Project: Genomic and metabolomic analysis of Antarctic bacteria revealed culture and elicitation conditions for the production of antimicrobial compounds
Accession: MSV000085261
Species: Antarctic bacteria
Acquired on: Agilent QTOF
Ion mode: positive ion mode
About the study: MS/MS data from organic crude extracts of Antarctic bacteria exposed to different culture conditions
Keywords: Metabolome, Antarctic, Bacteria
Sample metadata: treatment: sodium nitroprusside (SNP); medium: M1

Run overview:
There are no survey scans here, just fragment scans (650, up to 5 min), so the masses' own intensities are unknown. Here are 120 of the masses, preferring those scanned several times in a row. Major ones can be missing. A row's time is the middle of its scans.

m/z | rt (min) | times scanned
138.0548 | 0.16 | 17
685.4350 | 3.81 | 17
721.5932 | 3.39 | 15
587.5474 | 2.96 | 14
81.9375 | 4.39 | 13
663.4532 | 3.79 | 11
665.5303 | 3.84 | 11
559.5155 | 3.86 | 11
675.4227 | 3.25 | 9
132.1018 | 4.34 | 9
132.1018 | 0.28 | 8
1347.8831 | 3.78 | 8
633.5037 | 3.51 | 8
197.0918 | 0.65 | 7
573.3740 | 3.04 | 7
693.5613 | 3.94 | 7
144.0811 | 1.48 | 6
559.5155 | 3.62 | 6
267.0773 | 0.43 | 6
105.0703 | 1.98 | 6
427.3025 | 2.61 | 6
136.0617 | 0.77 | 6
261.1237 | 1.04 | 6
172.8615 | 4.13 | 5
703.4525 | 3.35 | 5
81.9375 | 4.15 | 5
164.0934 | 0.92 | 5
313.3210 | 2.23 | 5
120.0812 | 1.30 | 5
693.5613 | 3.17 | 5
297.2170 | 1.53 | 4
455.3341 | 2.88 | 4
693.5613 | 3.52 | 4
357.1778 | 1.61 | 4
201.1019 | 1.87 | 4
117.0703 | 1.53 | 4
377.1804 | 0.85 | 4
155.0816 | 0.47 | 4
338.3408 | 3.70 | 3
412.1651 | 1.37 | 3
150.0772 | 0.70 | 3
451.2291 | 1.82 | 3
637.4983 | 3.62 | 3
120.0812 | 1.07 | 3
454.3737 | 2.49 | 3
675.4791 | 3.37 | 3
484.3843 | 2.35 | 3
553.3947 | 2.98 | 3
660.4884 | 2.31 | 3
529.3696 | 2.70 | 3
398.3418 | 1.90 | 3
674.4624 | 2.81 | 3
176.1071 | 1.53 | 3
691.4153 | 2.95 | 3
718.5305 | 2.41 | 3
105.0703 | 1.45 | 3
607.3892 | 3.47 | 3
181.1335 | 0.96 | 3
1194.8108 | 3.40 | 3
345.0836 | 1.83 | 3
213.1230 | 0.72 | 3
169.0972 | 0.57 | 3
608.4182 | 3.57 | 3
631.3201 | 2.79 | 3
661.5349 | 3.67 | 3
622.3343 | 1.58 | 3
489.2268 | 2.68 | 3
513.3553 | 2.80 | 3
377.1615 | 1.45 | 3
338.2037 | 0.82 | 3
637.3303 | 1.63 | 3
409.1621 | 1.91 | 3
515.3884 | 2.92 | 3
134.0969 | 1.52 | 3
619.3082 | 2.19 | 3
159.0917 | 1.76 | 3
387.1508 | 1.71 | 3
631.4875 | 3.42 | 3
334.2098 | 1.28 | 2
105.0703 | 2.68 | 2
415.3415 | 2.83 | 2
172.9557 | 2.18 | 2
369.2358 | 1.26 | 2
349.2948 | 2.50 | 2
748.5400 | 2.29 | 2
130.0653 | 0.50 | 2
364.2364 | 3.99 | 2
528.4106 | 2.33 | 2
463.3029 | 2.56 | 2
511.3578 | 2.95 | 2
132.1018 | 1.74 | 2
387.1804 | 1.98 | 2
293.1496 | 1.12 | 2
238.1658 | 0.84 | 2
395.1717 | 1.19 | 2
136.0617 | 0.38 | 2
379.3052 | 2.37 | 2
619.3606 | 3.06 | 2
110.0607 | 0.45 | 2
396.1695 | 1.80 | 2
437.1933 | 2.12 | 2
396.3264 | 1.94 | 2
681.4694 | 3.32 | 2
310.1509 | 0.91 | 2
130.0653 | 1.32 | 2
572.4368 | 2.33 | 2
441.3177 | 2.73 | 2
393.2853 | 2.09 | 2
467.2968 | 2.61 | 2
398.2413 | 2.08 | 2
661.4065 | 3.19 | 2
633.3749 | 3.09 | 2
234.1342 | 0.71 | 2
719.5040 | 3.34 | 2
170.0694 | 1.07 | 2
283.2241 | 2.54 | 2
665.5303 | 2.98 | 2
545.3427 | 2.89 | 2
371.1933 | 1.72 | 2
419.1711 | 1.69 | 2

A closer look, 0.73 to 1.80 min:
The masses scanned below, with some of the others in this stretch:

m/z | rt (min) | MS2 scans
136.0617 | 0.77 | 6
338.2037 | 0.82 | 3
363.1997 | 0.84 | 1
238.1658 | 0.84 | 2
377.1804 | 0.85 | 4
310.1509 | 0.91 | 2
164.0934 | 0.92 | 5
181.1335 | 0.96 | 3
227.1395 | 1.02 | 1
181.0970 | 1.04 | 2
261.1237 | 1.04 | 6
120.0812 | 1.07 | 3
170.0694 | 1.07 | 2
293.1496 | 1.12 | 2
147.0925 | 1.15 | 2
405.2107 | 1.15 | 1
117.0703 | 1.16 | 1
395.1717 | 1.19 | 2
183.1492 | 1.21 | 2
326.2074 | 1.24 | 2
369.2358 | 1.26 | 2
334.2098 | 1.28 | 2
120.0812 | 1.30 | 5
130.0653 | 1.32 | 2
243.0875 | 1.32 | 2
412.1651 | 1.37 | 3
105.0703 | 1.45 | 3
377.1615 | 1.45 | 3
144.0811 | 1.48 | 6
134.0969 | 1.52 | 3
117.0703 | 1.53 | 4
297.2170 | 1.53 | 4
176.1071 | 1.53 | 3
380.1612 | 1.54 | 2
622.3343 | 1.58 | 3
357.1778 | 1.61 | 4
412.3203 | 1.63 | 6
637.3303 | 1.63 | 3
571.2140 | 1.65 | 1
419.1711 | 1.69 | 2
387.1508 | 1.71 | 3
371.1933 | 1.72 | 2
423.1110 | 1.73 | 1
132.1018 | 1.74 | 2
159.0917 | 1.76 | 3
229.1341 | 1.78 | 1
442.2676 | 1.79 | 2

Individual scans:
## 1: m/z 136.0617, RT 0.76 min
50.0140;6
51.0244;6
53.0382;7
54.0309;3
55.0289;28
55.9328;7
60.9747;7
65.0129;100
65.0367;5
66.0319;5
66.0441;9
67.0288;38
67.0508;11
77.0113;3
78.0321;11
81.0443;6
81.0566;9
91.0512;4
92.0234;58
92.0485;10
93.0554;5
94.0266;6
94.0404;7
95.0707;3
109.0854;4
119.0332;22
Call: C5H5N5, [M+H]+: Adenine or an isomer (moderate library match). Nc1ncnc2[nH]cnc12. Belongs to Organoheterocyclic compounds / Imidazopyrimidines.
Peak formulas, by exact mass: 119.0332 C5H3N4+ (NH3 lost); 94.0404 C4H4N3+ (CH2N2 lost); 92.0234 C4H2N3+ (CH4N2 lost); 67.0288 C3H3N2+ (C2H3N3 lost); 65.0129 C3HN2+ (C2H5N3 lost); 55.0289 C2H3N2+ (C3H3N3 lost)

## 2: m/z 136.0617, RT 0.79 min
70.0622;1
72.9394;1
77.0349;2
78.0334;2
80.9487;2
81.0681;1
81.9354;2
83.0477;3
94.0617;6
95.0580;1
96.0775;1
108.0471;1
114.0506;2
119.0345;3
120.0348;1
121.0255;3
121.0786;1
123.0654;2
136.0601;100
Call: Ion formula C5H6N5+; adduct and structure open. This scan alone may not settle the call.

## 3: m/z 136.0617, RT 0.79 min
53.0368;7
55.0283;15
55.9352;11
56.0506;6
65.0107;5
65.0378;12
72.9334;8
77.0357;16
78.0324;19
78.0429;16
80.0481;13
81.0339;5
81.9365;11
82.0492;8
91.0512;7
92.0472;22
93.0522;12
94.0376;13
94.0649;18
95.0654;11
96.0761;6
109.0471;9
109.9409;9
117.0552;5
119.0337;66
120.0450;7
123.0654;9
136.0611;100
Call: Ion formula C5H6N5+; adduct and structure open.

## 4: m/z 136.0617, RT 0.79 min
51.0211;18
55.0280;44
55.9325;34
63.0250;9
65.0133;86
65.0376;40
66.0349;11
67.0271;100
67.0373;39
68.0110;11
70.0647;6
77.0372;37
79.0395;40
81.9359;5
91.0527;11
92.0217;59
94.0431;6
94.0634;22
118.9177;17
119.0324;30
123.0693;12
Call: Ion formula C5H6N5+; adduct and structure open. Much of the strong signal is not assigned to this ion.

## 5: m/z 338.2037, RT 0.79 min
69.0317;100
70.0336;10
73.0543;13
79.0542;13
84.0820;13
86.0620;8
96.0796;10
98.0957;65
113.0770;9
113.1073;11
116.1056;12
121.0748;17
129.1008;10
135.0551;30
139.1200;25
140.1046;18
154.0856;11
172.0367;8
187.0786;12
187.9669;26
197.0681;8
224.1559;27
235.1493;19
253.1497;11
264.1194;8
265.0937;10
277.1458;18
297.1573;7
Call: Fragments with one fitting formula: 113.1073 C6H13N2+, 98.0957 C6H12N+, 84.0820 C5H10N+, 79.0542 C6H7+.

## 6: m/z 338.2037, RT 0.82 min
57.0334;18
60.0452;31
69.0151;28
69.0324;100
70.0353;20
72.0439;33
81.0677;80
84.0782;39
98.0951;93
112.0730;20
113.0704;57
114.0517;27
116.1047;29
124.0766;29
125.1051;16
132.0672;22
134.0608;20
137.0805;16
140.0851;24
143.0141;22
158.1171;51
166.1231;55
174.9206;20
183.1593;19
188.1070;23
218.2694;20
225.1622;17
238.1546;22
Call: Fragments with one fitting formula: 124.0766 C7H10NO+, 98.0951 C6H12N+, 72.0439 C3H6NO+, 60.0452 C2H6NO+, 57.0334 C3H5O+.

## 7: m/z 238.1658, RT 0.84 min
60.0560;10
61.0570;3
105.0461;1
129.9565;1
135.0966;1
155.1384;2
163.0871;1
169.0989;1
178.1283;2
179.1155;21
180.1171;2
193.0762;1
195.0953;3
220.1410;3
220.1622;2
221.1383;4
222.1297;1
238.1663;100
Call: Ion formula probably C11H20N5O+.
Peak formulas, by exact mass: 238.1663 C11H20N5O+ (precursor); 163.0871 C9H11N2O+ (C2H9N3 lost)
Possible structures for C11H19N5O [M+H]+ (probability): Argvalin, CC(C)c1ncc(CCCN=C(N)N)[nH]c1=O, p=44%; not listed, p=56%

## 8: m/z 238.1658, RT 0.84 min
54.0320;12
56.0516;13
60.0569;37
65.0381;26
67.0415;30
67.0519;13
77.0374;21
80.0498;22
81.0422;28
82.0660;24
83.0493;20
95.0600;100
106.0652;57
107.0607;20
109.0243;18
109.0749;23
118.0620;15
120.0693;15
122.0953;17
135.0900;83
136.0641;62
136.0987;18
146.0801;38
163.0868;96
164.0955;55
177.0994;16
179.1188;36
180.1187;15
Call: No confident match or formula.

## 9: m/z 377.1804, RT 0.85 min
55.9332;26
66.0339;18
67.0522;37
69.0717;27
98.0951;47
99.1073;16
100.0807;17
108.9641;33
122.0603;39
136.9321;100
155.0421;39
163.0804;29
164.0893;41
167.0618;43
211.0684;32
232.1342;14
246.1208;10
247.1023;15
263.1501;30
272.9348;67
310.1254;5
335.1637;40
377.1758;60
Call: Fragments with one fitting formula: 98.0951 C6H12N+, 66.0339 C4H4N+.

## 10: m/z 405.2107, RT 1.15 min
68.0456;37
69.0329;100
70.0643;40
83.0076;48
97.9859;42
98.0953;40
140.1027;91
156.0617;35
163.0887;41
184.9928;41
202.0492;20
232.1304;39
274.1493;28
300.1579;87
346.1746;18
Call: Fragments with one fitting formula: 98.0953 C6H12N+, 70.0643 C4H8N+. Possible markers: 70.0643 (proline immonium).

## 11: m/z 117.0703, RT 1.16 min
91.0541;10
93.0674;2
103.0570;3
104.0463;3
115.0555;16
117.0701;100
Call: Ion formula probably C9H9+.

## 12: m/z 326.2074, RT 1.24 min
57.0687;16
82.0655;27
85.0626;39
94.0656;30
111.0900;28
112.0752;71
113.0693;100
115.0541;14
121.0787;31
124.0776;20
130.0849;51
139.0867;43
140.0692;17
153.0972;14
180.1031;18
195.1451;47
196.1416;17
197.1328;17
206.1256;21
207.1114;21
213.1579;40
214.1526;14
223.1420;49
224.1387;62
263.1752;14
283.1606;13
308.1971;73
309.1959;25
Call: Losses from the precursor: H2O to 308.1971. Ranked ion formulas (unconfirmed): C16H28N3O4+, score 0.69. Top candidate: [M+H]+ of C16H27N3O4. Under C16H28N3O4+: assigned product ions: 308.1971 C16H26N3O3+, 263.1752 C15H23N2O2+, 224.1387 C11H18N3O2+, 223.1420 C12H19N2O2+, 214.1526 C10H20N3O2+, 213.1579 C11H21N2O2+, 207.1114 C11H15N2O2+, 197.1328 C15H17+, 180.1031 C10H14NO2+, 140.0692 C7H10NO2+, 139.0867 C7H11N2O+, 130.0849 C6H12NO2+, 115.0541 C9H7+, 113.0693 C5H9N2O+, 112.0752 C6H10NO+, 111.0900 C6H11N2+, 94.0656 C6H8N+, 82.0655 C5H8N+, 57.0687 C4H9+.

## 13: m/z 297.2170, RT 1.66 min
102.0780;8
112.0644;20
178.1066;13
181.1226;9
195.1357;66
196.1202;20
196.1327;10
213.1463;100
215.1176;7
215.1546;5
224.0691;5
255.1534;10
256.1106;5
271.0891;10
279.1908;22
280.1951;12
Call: Ion formula C16H29N2O3+; adduct and structure open. This scan alone may not settle the call.
Peak formulas, by exact mass: 215.1546 C14H19N2+; 213.1463 C12H21O3+ (C4H8N2 lost); 196.1327 C11H18NO2+; 195.1357 C12H19O2+; 181.1226 C11H17O2+

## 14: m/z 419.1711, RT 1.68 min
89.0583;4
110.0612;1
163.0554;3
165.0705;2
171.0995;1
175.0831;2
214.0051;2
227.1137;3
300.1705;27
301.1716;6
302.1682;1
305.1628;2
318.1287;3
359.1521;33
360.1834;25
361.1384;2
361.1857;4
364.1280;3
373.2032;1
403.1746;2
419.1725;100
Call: Losses from the precursor: C2H4O2 to 359.1521. Fragments with one fitting formula: 89.0583 C4H9O2+.

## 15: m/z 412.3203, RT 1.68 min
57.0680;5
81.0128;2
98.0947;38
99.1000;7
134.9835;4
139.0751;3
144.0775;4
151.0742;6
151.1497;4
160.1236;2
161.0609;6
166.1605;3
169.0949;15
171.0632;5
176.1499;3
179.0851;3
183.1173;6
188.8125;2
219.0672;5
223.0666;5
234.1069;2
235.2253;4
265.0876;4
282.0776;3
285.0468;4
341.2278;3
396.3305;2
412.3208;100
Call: Ion formula probably C27H42NO2+.

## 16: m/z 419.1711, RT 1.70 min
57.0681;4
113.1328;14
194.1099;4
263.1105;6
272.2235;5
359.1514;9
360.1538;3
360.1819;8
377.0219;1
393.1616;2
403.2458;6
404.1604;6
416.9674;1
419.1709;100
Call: Losses from the precursor: C2H4O2 to 359.1514. Fragments with one fitting formula: 113.1328 C8H17+, 57.0681 C4H9+.

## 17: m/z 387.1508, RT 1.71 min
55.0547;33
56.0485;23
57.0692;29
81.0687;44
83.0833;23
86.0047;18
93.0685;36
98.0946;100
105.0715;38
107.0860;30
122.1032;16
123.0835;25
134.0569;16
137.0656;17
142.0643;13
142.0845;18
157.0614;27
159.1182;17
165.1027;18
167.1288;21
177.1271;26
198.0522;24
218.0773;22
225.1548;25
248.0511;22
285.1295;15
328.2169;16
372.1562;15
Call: Fragments with one fitting formula: 107.0860 C8H11+, 98.0946 C6H12N+, 57.0692 C4H9+, 56.0485 C3H6N+, 55.0547 C4H7+.

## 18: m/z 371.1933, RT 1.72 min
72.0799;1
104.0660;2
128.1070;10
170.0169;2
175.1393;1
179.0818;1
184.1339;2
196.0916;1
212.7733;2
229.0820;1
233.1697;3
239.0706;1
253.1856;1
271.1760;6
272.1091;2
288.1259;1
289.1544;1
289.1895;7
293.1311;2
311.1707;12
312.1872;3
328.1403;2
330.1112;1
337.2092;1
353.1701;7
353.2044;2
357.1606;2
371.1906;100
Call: Losses from the precursor: C2H4O2 to 311.1707. Fragments with one fitting formula: 72.0799 C4H10N+.

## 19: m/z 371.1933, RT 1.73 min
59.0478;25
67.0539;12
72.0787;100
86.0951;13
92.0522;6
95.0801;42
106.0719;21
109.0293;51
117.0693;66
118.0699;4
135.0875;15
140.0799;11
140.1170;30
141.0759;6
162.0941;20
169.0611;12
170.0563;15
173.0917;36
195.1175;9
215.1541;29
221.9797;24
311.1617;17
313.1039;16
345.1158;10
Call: Fragments with one fitting formula: 86.0951 C5H12N+, 59.0478 C3H7O+.

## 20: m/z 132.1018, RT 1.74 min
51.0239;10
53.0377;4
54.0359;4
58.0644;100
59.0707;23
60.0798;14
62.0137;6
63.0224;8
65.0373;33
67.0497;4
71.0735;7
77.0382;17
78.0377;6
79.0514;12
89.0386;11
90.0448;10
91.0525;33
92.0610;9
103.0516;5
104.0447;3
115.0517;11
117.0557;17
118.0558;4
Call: C6H14NO2+; most likely C6H13NO2 as [M+H]+. No structure assigned. This scan alone may not settle the call.
Peak formulas, by exact mass: 65.0373 C5H5+; 63.0224 C5H3+; 60.0798 C3H10N+ (C3H4O2 lost); 58.0644 C3H8N+ (C3H6O2 lost); 51.0239 C4H3+

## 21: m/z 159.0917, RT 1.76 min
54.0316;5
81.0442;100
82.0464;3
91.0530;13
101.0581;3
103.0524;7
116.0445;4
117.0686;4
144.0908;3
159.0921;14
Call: [M+H]+ of C10H10N2; best candidate, uncertain: 5-benzyl-1H-imidazole, c1ccc(Cc2cnc[nH]2)cc1. Likely class: Benzene and substituted derivatives.
Peak formulas, by exact mass: 159.0921 C10H11N2+ (precursor); 103.0524 C8H7+ (C2H4N2 lost); 91.0530 C7H7+ (C3H4N2 lost); 81.0442 C4H5N2+ (C6H6 lost)
Possible structures for C10H10N2 [M+H]+ (probability): 5-benzyl-1H-imidazole, c1ccc(Cc2cnc[nH]2)cc1, p=58%; not listed, p=42%

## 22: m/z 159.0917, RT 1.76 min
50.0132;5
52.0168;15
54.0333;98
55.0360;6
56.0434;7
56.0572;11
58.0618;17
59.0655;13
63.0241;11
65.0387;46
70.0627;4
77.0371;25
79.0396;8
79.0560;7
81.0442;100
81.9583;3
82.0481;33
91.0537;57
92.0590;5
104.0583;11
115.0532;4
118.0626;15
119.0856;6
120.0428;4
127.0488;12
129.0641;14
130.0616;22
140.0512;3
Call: [M+H]+ of C10H10N2; best candidate, uncertain: 5-benzyl-1H-imidazole, c1ccc(Cc2cnc[nH]2)cc1. Likely class: Benzene and substituted derivatives. This scan alone may not settle the call.
Peak formulas, by exact mass: 119.0856 C9H11+ (CN2 lost); 115.0532 C9H7+ (CH4N2 lost); 91.0537 C7H7+ (C3H4N2 lost); 81.0442 C4H5N2+ (C6H6 lost); 77.0371 C6H5+ (C4H6N2 lost); 65.0387 C5H5+ (C5H6N2 lost); 63.0241 C5H3+ (C5H8N2 lost); 54.0333 C3H4N+; 52.0168 C3H2N+
Possible structures for C10H10N2 [M+H]+ (probability): 5-benzyl-1H-imidazole, c1ccc(Cc2cnc[nH]2)cc1, p=59%; not listed, p=41%

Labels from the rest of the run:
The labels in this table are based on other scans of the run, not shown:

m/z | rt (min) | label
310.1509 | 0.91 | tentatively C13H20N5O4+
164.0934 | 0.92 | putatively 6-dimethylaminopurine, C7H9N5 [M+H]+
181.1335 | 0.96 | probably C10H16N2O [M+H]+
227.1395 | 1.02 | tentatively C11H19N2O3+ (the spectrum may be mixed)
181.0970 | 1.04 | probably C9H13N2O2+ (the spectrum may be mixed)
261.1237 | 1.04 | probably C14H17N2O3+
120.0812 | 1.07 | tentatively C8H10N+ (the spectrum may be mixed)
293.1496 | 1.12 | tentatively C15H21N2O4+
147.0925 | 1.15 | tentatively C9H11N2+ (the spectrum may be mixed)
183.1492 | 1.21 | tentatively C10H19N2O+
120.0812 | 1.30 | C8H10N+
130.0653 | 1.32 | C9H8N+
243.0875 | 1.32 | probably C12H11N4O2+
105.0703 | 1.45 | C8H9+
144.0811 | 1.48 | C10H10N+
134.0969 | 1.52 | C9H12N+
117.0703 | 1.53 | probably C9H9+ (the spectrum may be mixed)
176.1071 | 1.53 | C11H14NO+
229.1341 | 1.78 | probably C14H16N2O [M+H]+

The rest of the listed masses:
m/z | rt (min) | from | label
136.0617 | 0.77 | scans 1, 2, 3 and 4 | tentatively Adenine or an isomer, C5H5N5 [M+H]+
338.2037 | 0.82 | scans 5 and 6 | not assigned
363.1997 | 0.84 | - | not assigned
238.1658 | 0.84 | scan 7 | tentatively C11H20N5O+
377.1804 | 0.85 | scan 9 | not assigned
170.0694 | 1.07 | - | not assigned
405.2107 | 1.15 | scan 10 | not assigned
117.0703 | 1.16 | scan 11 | tentatively C9H9+
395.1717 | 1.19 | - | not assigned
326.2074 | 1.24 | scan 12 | not assigned
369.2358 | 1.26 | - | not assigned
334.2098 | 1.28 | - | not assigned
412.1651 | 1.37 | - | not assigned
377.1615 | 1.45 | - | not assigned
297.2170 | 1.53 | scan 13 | probably C16H29N2O3+
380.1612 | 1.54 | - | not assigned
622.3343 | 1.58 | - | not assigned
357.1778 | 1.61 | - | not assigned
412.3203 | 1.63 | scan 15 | tentatively C27H42NO2+
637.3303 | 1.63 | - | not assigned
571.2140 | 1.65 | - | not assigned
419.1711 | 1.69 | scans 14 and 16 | not assigned
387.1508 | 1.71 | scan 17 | not assigned
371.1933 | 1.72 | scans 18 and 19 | not assigned
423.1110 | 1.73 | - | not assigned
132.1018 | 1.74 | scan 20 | probably C6H13NO2 [M+H]+
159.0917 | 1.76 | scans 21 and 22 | tentatively 5-benzyl-1H-imidazole, C10H10N2 [M+H]+
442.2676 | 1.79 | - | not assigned